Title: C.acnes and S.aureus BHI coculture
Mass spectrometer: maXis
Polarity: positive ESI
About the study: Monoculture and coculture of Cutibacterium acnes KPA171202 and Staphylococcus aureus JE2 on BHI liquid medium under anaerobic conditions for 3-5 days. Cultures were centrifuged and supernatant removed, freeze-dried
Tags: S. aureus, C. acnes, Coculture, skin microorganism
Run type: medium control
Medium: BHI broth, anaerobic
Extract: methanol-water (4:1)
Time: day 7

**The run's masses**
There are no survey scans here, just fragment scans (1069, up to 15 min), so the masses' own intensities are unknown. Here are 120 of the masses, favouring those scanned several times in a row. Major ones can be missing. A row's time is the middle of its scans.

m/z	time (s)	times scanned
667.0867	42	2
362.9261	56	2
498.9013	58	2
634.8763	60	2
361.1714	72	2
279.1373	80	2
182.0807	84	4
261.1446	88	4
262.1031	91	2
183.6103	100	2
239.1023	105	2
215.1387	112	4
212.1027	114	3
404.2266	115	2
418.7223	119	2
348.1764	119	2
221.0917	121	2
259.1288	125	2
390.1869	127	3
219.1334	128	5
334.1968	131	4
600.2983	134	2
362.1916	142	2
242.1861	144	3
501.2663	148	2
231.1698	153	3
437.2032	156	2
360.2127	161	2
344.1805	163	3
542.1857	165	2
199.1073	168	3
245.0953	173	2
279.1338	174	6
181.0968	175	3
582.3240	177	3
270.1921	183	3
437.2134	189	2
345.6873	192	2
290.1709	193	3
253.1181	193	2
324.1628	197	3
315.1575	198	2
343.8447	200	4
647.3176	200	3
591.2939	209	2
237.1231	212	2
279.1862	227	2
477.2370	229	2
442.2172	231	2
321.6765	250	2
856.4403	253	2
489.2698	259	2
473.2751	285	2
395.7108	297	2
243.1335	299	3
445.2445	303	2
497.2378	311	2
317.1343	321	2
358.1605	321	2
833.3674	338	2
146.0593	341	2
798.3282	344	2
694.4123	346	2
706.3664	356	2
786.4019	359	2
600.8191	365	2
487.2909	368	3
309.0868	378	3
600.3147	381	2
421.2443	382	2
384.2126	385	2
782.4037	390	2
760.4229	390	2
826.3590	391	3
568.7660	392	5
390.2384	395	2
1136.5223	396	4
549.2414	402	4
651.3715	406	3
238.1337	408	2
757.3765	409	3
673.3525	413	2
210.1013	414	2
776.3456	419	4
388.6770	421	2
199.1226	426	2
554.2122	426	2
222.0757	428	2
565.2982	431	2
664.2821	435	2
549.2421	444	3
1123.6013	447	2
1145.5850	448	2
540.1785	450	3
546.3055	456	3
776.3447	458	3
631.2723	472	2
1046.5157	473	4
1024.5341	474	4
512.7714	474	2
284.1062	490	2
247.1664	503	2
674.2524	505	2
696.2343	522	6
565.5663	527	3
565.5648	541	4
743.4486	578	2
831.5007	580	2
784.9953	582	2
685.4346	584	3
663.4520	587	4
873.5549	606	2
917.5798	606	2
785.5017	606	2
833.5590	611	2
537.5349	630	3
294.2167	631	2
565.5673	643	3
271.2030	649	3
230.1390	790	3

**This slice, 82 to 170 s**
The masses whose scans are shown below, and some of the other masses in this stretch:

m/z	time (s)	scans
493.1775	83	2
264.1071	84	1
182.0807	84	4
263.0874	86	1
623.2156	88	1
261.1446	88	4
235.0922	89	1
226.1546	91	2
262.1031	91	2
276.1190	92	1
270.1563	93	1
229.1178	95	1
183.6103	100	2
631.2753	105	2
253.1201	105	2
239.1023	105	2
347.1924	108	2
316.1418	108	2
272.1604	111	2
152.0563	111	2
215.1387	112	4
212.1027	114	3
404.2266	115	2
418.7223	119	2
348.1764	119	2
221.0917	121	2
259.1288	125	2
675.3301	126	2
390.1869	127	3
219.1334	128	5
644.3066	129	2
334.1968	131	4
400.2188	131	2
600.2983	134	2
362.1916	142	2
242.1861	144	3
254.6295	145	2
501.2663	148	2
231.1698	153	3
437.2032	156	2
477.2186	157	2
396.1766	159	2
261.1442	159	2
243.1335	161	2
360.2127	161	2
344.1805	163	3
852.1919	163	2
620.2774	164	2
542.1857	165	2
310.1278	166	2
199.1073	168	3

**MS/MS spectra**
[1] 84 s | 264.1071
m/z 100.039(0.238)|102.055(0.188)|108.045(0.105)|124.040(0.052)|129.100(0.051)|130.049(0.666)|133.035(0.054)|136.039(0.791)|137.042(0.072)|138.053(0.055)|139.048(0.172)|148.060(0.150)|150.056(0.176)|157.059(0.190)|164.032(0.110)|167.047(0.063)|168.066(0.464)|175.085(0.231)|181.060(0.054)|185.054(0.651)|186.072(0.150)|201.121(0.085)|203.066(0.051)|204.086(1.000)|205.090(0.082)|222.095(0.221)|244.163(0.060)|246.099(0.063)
Likely formula C10H17NO7 ([M+H]+, ion C10H18NO7+). This scan alone may not settle the call. Estimated probability 0.75.
Assigned peaks: m/z 100.039 C4H6NO2+; m/z 102.055 C4H8NO2+; m/z 108.045 C6H6NO+; m/z 124.040 C6H6NO2+; m/z 130.049 C5H8NO3+; m/z 136.039 C7H6NO2+; m/z 138.053 C7H8NO2+; m/z 148.060 C5H10NO4+; m/z 204.086 C8H14NO5+ (loss of C2H4O2)

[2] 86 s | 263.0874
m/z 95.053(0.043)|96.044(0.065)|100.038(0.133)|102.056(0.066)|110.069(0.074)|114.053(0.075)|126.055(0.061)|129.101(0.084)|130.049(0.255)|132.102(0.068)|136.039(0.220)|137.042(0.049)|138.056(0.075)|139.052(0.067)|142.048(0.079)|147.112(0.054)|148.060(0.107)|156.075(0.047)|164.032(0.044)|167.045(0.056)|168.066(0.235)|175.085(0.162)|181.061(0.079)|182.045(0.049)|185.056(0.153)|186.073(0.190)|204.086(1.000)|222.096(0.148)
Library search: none. Formula: undetermined. Low-mass fragments fit 148.060 C5H10NO4+, 132.102 C6H14NO2+, 130.049 C5H8NO3+, 126.055 C6H8NO2+, 96.044 C5H6NO+.

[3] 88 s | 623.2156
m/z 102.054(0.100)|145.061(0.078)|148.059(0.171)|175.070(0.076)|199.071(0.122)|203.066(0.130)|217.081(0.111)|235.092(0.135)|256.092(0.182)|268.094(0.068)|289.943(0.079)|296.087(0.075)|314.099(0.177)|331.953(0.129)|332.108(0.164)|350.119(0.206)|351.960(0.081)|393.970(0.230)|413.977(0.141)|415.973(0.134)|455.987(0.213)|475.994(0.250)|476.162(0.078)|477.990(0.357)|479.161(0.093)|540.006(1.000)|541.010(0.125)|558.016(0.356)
Best ion formula, uncertain: C22H35N6O15+.

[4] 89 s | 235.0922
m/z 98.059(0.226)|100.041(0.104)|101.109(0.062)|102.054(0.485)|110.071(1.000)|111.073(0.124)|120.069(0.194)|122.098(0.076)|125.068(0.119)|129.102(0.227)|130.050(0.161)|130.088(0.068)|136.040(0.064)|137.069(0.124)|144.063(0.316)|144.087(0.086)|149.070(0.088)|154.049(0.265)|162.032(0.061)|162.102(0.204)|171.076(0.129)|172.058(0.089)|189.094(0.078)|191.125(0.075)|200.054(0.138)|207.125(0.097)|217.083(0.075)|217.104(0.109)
Best ion formula, uncertain: C8H15N2O6+.

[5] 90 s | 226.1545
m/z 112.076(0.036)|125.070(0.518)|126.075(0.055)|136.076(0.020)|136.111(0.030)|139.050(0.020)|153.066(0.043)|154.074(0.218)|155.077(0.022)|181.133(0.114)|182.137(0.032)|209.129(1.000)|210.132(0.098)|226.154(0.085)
Best ion formula, uncertain: C11H20N3O2+. This scan alone may not settle the call.

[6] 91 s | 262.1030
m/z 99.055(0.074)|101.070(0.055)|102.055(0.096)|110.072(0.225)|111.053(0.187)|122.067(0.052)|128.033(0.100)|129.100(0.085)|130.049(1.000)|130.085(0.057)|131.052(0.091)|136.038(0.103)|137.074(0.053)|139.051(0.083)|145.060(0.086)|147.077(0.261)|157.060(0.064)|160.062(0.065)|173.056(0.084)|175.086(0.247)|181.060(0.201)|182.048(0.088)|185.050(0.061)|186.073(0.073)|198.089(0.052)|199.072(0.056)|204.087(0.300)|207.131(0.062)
Likely formula C9H15N3O6 ([M+H]+, ion C9H16N3O6+). This scan alone may not settle the call. Estimated probability 0.77.
Assigned peaks: m/z 99.055 C4H7N2O+; m/z 101.070 C4H9N2O+; m/z 102.055 C4H8NO2+; m/z 128.033 C5H6NO3+; m/z 130.049 C5H8NO3+; m/z 130.085 C6H12NO2+; m/z 136.038 C7H6NO2+; m/z 145.060 C5H9N2O3+; m/z 157.060 C6H9N2O3+; m/z 173.056 C6H9N2O4+ (loss of C3H7NO2); m/z 181.060 C8H9N2O3+
Chance of each structure for C9H15N3O6 [M+H]+: aspartylglutamine, NC(=O)CCC(NC(=O)C(N)CC(=O)O)C(=O)O 0.21; gamma-Glutamylasparagine, NC(=O)CC(NC(=O)CCC(N)C(=O)O)C(=O)O 0.08; Asn-Glu, NC(=O)CC(N)C(=O)NC(CCC(=O)O)C(=O)O 0.05; something else 0.66

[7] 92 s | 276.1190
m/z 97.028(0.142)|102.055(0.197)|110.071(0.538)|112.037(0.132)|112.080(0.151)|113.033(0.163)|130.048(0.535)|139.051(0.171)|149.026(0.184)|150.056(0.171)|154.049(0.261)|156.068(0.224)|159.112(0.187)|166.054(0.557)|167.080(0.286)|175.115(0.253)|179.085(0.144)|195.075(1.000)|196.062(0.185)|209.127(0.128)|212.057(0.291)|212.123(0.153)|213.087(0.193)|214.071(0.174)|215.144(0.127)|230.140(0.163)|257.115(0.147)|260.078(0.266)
Best ion formula, uncertain: C10H18N3O6+.

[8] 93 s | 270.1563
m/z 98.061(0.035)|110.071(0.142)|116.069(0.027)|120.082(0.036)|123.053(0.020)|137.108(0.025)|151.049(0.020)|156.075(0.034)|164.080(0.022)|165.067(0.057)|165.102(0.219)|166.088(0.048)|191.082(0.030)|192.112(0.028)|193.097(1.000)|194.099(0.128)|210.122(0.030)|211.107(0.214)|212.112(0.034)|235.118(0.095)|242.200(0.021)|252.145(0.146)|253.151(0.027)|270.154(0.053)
Likely formula C11H19N5O3 ([M+H]+, ion C11H20N5O3+). Estimated probability 0.75.
Assigned peaks: m/z 110.071 C5H8N3+; m/z 165.102 C9H13N2O+; m/z 193.097 C10H13N2O2+ (loss of CH7N3O); m/z 211.107 C10H15N2O3+ (loss of CH5N3); m/z 235.118 C11H15N4O2+ (loss of H2O + NH3); m/z 252.145 C11H18N5O2+ (loss of H2O); m/z 270.154 precursor

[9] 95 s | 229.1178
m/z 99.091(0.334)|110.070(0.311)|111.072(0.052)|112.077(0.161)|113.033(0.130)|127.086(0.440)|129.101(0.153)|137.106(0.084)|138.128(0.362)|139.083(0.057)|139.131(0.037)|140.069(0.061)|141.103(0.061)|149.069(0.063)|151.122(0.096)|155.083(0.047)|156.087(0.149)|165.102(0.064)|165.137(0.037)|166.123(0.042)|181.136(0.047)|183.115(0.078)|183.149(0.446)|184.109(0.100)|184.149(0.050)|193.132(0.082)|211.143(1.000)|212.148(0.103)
Best ion formula, uncertain: C10H17N2O4+. Another ion of the same compound would help confirm this. Much of the strong signal is not assigned to this ion.

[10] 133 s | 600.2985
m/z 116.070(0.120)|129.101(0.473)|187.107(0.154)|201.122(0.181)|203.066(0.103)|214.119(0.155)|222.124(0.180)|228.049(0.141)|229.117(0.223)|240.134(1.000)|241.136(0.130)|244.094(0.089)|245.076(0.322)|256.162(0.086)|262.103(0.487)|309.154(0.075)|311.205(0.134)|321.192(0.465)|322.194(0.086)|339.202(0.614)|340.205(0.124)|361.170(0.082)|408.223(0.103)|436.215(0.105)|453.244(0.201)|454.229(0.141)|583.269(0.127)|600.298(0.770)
Likely formula C25H41N7O10 ([M+H]+, ion C25H42N7O10+). Estimated probability 0.98. Likely class: Peptidomimetics.
Assigned peaks: m/z 116.070 C5H10NO2+; m/z 129.101 C6H13N2O+; m/z 187.107 C8H15N2O3+; m/z 201.122 C9H17N2O3+; m/z 203.066 C7H11N2O5+; m/z 222.124 C11H16N3O2+; m/z 228.049 C9H10NO6+; m/z 229.117 C10H17N2O4+; m/z 240.134 C11H18N3O3+; m/z 245.076 C9H13N2O6+; m/z 361.170 C14H25N4O7+; m/z 408.223 C19H30N5O5+; m/z 454.229 C20H32N5O7+; m/z 583.269 C25H39N6O10+ (loss of NH3); m/z 600.298 precursor
Chance of each structure for C25H41N7O10 [M+H]+: CC(C)C(NC(=O)C(CCCCN)NC(=O)C1CCC(=O)N1)C(=O)NC(CC(N)=O)C(=O)NC(CCC(=O)O)C(=O)O (in silico) 0.15; something else 0.85

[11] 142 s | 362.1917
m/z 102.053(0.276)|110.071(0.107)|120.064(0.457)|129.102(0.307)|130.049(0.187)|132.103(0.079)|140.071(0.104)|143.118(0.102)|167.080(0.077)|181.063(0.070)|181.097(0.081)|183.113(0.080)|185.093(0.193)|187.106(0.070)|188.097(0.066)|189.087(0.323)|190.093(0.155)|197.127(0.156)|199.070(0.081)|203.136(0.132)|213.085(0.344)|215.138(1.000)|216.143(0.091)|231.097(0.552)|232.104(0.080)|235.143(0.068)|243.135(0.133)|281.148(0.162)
Likely formula C15H27N3O7 ([M+H]+, ion C15H28N3O7+). Estimated probability 0.91. Likely class: Polypeptides.
Assigned peaks: m/z 110.071 C5H8N3+; m/z 120.064 C4H10NO3+; m/z 129.102 C6H13N2O+; m/z 130.049 C5H8NO3+; m/z 140.071 C7H10NO2+; m/z 143.118 C7H15N2O+; m/z 167.080 C8H11N2O2+; m/z 181.063 C13H9O+; m/z 181.097 C9H13N2O2+; m/z 183.113 C9H15N2O2+; m/z 185.093 C11H11N3+•; m/z 187.106 C8H15N2O3+; m/z 197.127 C10H17N2O2+; m/z 199.070 C8H11N2O4+; m/z 213.085 C9H13N2O4+; m/z 215.138 C10H19N2O3+; m/z 231.097 C9H15N2O5+; m/z 235.143 C13H19N2O2+; m/z 243.135 C14H17N3O+•; m/z 281.148 C14H21N2O4+

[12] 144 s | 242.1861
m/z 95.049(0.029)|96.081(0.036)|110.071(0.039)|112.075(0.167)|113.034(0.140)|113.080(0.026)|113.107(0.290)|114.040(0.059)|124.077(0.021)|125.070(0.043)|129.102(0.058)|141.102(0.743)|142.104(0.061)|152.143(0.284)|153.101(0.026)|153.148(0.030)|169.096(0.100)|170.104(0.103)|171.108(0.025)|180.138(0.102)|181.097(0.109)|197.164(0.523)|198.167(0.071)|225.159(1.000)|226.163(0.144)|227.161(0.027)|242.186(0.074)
Likely formula C12H23N3O2 ([M+H]+, ion C12H24N3O2+). Estimated probability 0.85.
Assigned peaks: m/z 112.075 C6H10NO+; m/z 113.034 C4H5N2O2+; m/z 113.107 C6H13N2+; m/z 125.070 C6H9N2O+; m/z 129.102 C6H13N2O+; m/z 141.102 C7H13N2O+; m/z 152.143 C10H18N+ (loss of C2H6N2O2); m/z 169.096 C8H13N2O2+ (loss of C4H11N); m/z 180.138 C11H18NO+ (loss of CH6N2O); m/z 197.164 C11H21N2O+ (loss of CH3NO); m/z 225.159 C12H21N2O2+ (loss of NH3); m/z 242.186 precursor
Chance of each structure for C12H23N3O2 [M+H]+: 3-(4-aminobutyl)-6-(2-methylpropyl)piperazine-2,5-dione, CC(C)CC1NC(=O)C(CCCCN)NC1=O 0.25; 3-(4-aminobutyl)-6-[(2S)-butan-2-yl]piperazine-2,5-dione, CCC(C)C1NC(=O)C(CCCCN)NC1=O (in silico) 0.06; something else 0.69

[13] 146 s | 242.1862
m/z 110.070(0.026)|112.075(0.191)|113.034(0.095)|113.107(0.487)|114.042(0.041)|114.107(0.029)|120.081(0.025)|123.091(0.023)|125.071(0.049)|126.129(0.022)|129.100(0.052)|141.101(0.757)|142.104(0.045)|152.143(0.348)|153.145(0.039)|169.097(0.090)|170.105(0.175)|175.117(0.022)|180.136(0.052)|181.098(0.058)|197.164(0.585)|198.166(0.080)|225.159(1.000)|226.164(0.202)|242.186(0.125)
Likely formula C12H23N3O2 ([M+H]+, ion C12H24N3O2+). Estimated probability 0.85.
Assigned peaks: m/z 112.075 C6H10NO+; m/z 113.034 C4H5N2O2+; m/z 113.107 C6H13N2+; m/z 125.071 C6H9N2O+; m/z 141.101 C7H13N2O+; m/z 152.143 C10H18N+ (loss of C2H6N2O2); m/z 169.097 C8H13N2O2+ (loss of C4H11N); m/z 180.136 C11H18NO+ (loss of CH6N2O); m/z 197.164 C11H21N2O+ (loss of CH3NO); m/z 225.159 C12H21N2O2+ (loss of NH3); m/z 242.186 precursor
Chance of each structure for C12H23N3O2 [M+H]+: 3-(4-aminobutyl)-6-(2-methylpropyl)piperazine-2,5-dione, CC(C)CC1NC(=O)C(CCCCN)NC1=O 0.25; 3-(4-aminobutyl)-6-[(2S)-butan-2-yl]piperazine-2,5-dione, CCC(C)C1NC(=O)C(CCCCN)NC1=O (in silico) 0.06; something else 0.69

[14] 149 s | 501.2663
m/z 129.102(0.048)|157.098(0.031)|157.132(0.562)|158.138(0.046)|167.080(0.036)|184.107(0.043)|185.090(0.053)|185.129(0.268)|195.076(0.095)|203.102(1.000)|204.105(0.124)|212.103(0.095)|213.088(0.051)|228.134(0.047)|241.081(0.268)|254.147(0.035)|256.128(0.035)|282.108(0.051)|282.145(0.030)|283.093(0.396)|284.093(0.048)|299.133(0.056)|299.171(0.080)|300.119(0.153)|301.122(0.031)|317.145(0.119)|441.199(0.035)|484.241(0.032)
Likely formula C21H36N6O8 ([M+H]+, ion C21H37N6O8+). Estimated probability 0.99.
Assigned peaks: m/z 129.102 C6H13N2O+; m/z 157.132 C8H17N2O+; m/z 184.107 C8H14N3O2+; m/z 195.076 C9H11N2O3+; m/z 212.103 C9H14N3O3+; m/z 213.088 C10H9N6+; m/z 299.133 C12H19N4O5+; m/z 299.171 C13H23N4O4+; m/z 300.119 C14H20O7+•
Chance of each structure for C21H36N6O8 [M+H]+: CC(C)CC(NC(=O)C(C)N)C(=O)NC(CC(N)=O)C(=O)N1CCCC1C(=O)NC(CO)C(=O)O (in silico) 0.07; CCC(C)C(NC(=O)C(C)N)C(=O)NC(CC(N)=O)C(=O)N1CCCC1C(=O)NC(CO)C(=O)O (in silico) 0.04; something else 0.89

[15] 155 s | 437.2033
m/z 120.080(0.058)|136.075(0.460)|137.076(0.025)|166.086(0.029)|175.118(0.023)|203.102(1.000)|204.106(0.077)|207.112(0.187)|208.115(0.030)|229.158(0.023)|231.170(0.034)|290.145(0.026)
Likely formula C20H28N4O7 ([M+H]+, ion C20H29N4O7+). Estimated probability 0.93.
Assigned peaks: m/z 120.080 C8H10N+; m/z 136.075 C8H10NO+; m/z 203.102 C8H15N2O4+; m/z 207.112 C11H15N2O2+
Chance of each structure for C20H28N4O7 [M+H]+: CC(N)C(=O)NC(Cc1ccc(O)cc1)C(=O)N1CCCC1C(=O)NC(CO)C(=O)O (in silico) 0.21; something else 0.79

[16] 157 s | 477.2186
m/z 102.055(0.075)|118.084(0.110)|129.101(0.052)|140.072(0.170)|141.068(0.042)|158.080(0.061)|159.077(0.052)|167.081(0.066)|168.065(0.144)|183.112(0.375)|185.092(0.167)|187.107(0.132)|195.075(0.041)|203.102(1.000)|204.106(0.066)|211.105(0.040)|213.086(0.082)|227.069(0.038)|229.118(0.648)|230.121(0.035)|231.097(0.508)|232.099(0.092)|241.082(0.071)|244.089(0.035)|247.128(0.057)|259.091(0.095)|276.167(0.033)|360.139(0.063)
Likely formula C19H32N4O10 ([M+H]+, ion C19H33N4O10+). Estimated probability 0.98. Likely class: Polypeptides.
Assigned peaks: m/z 102.055 C4H8NO2+; m/z 141.068 C11H9+; m/z 158.080 C7H12NO3+; m/z 167.081 C8H11N2O2+; m/z 168.065 C8H10NO3+; m/z 183.112 C9H15N2O2+; m/z 187.107 C8H15N2O3+; m/z 195.075 C9H11N2O3+; m/z 203.102 C8H15N2O4+; m/z 213.086 C9H13N2O4+; m/z 231.097 C9H15N2O5+; m/z 247.128 C10H19N2O5+; m/z 259.091 C10H15N2O6+; m/z 360.139 C14H22N3O8+
Chance of each structure for C19H32N4O10 [M+H]+: CC(C)C(NC(=O)C(CCC(=O)O)NC(=O)C(CCC(=O)O)NC(=O)C(N)C(C)O)C(=O)O (in silico) 0.14; something else 0.86

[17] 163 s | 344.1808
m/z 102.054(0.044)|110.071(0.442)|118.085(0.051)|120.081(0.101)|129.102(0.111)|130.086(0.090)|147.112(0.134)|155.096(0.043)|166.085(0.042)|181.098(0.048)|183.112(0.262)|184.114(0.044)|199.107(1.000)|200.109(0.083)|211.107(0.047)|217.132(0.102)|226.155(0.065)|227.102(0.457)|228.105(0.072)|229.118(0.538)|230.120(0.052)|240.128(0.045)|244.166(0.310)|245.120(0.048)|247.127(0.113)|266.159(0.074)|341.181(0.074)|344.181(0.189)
Likely formula C15H25N3O6 ([M+H]+, ion C15H26N3O6+). Estimated probability 0.94. Likely class: Carboxylic acids and derivatives.
Assigned peaks: m/z 102.054 C4H8NO2+; m/z 110.071 C5H8N3+; m/z 118.085 C5H12NO2+; m/z 120.081 C8H10N+; m/z 129.102 C6H13N2O+; m/z 130.086 C6H12NO2+; m/z 147.112 C6H15N2O2+; m/z 166.085 C9H12NO2+; m/z 183.112 C9H15N2O2+; m/z 199.107 C9H15N2O3+; m/z 211.107 C10H15N2O3+; m/z 217.132 C13H17N2O+; m/z 226.155 C11H20N3O2+; m/z 227.102 C10H15N2O4+; m/z 229.118 C10H17N2O4+; m/z 247.127 C10H19N2O5+ (loss of C5H7NO); m/z 266.159 C11H24NO6+ (loss of C4H2N2); m/z 344.181 precursor

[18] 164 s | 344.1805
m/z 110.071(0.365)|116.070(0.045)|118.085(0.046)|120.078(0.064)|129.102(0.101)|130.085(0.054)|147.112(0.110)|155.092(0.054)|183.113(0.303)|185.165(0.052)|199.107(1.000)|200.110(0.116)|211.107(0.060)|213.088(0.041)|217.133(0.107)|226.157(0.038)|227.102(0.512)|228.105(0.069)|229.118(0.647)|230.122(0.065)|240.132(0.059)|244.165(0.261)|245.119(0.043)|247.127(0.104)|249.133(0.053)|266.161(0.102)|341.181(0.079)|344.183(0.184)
Likely formula C15H25N3O6 ([M+H]+, ion C15H26N3O6+). Estimated probability 0.94. Likely class: Carboxylic acids and derivatives.
Assigned peaks: m/z 110.071 C5H8N3+; m/z 116.070 C5H10NO2+; m/z 118.085 C5H12NO2+; m/z 129.102 C6H13N2O+; m/z 130.085 C6H12NO2+; m/z 147.112 C6H15N2O2+; m/z 183.113 C9H15N2O2+; m/z 199.107 C9H15N2O3+; m/z 211.107 C10H15N2O3+; m/z 217.133 C13H17N2O+; m/z 227.102 C10H15N2O4+; m/z 229.118 C10H17N2O4+; m/z 244.165 C11H22N3O3+; m/z 247.127 C10H19N2O5+ (loss of C5H7NO); m/z 266.161 C14H22N2O3+•; m/z 344.183 precursor

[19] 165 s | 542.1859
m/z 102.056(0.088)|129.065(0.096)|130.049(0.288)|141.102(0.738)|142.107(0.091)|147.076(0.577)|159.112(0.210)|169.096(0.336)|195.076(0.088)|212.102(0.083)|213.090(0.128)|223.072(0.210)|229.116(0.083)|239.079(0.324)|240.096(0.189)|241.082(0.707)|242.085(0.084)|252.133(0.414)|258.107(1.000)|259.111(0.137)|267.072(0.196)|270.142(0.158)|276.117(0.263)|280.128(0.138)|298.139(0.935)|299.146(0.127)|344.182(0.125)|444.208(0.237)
Likely formula C18H32N5O12P ([M+H]+, ion C18H33N5O12P+). Estimated probability 0.97. Likely class: Polypeptides.
Assigned peaks: m/z 129.065 C5H9N2O2+; m/z 130.049 C5H8NO3+; m/z 141.102 C7H13N2O+; m/z 147.076 C5H11N2O3+; m/z 159.112 C7H15N2O2+; m/z 169.096 C8H13N2O2+; m/z 212.102 C9H14N3O3+; m/z 223.072 C8H16O5P+; m/z 229.116 C10H17N2O4+; m/z 239.079 C7H16N2O5P+; m/z 240.096 C10H14N3O4+; m/z 241.082 C8H18O6P+; m/z 252.133 C12H18N3O3+; m/z 258.107 C10H16N3O5+; m/z 276.117 C10H18N3O6+; m/z 280.128 C13H18N3O4+; m/z 298.139 C13H20N3O5+; m/z 299.146 C9H24N4O5P+; m/z 444.208 C18H30N5O8+ (loss of H3PO4)

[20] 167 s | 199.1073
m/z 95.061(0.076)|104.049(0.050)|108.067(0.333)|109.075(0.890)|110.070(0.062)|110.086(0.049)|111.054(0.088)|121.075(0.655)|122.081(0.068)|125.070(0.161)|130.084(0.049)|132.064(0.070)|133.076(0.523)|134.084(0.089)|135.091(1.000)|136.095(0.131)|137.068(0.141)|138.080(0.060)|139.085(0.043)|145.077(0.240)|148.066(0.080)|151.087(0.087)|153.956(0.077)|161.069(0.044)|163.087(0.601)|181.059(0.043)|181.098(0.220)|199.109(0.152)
Ion formula C9H15N2O3+; adduct and structure open. Estimated probability 1.00. Likely class: Diazines.
Assigned peaks: m/z 95.061 C5H7N2+; m/z 104.049 C7H6N+; m/z 108.067 C6H8N2+•; m/z 109.075 C6H9N2+ (loss of C3H6O3); m/z 111.054 C5H7N2O+ (loss of C4H8O2); m/z 121.075 C7H9N2+ (loss of C2H6O3); m/z 125.070 C6H9N2O+ (loss of C3H6O2); m/z 132.064 C5H10NO3+ (loss of C4H5N); m/z 133.076 C8H9N2+; m/z 135.091 C8H11N2+ (loss of CH2O2 + H2O); m/z 139.085 C7H11N2O+ (loss of C2H4O2); m/z 163.087 C9H11N2O+ (loss of 2 H2O); m/z 199.109 precursor

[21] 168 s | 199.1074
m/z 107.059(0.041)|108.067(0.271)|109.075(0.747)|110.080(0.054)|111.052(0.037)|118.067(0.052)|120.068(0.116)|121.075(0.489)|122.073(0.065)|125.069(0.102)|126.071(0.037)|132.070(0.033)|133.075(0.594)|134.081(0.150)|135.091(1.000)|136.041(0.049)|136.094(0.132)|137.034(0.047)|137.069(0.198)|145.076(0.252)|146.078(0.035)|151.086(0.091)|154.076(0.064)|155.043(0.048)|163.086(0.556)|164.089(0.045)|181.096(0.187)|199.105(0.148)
Ion formula C9H15N2O3+; adduct and structure open. Estimated probability 1.00.
Assigned peaks: m/z 108.067 C6H8N2+•; m/z 109.075 C6H9N2+ (loss of C3H6O3); m/z 120.068 C7H8N2+•; m/z 121.075 C7H9N2+ (loss of C2H6O3); m/z 125.069 C6H9N2O+ (loss of C3H6O2); m/z 133.075 C8H9N2+; m/z 134.081 C5H12NO3+ (loss of C4H3N); m/z 135.091 C8H11N2+ (loss of CH2O2 + H2O); m/z 137.034 C6H5N2O2+; m/z 145.076 C9H9N2+ (loss of 3 H2O); m/z 151.086 C8H11N2O+ (loss of CH4O2); m/z 163.086 C9H11N2O+ (loss of 2 H2O); m/z 181.096 C9H13N2O2+ (loss of H2O); m/z 199.105 precursor

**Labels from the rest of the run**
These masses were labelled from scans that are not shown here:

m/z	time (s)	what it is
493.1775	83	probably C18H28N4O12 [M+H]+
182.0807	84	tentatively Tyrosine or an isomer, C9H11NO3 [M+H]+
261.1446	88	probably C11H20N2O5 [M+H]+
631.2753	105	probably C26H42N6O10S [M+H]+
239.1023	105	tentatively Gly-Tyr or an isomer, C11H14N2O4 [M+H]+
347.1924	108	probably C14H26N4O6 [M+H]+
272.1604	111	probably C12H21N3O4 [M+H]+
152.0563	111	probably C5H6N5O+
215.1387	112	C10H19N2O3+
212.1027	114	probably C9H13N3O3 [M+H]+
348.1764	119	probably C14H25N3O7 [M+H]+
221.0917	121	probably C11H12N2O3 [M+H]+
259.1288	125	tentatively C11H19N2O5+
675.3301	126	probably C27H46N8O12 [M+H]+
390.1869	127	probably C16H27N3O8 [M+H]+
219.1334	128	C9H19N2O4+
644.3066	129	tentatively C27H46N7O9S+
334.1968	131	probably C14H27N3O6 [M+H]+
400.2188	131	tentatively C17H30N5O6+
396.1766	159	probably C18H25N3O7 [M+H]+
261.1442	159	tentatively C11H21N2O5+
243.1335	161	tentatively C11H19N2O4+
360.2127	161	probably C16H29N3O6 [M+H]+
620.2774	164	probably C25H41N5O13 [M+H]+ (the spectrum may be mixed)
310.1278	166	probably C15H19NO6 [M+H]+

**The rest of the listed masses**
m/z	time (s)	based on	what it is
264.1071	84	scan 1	probably C10H17NO7 [M+H]+
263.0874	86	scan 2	unknown
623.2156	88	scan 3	tentatively C22H35N6O15+
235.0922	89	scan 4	tentatively C8H15N2O6+
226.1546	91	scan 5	tentatively C11H20N3O2+
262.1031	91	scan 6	probably C9H15N3O6 [M+H]+
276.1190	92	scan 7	tentatively C10H18N3O6+
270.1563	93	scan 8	probably C11H19N5O3 [M+H]+
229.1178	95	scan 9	tentatively C10H17N2O4+ (the spectrum may be mixed)
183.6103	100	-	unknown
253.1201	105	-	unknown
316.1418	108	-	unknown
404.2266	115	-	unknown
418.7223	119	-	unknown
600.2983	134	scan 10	probably C25H41N7O10 [M+H]+
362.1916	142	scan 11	probably C15H27N3O7 [M+H]+
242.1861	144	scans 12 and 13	probably C12H23N3O2 [M+H]+
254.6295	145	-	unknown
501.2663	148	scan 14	probably C21H36N6O8 [M+H]+
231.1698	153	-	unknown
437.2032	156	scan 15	probably C20H28N4O7 [M+H]+
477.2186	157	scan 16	probably C19H32N4O10 [M+H]+
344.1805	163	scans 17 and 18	probably C15H25N3O6 [M+H]+
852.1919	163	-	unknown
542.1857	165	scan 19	probably C18H32N5O12P [M+H]+
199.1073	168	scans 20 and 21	C9H15N2O3+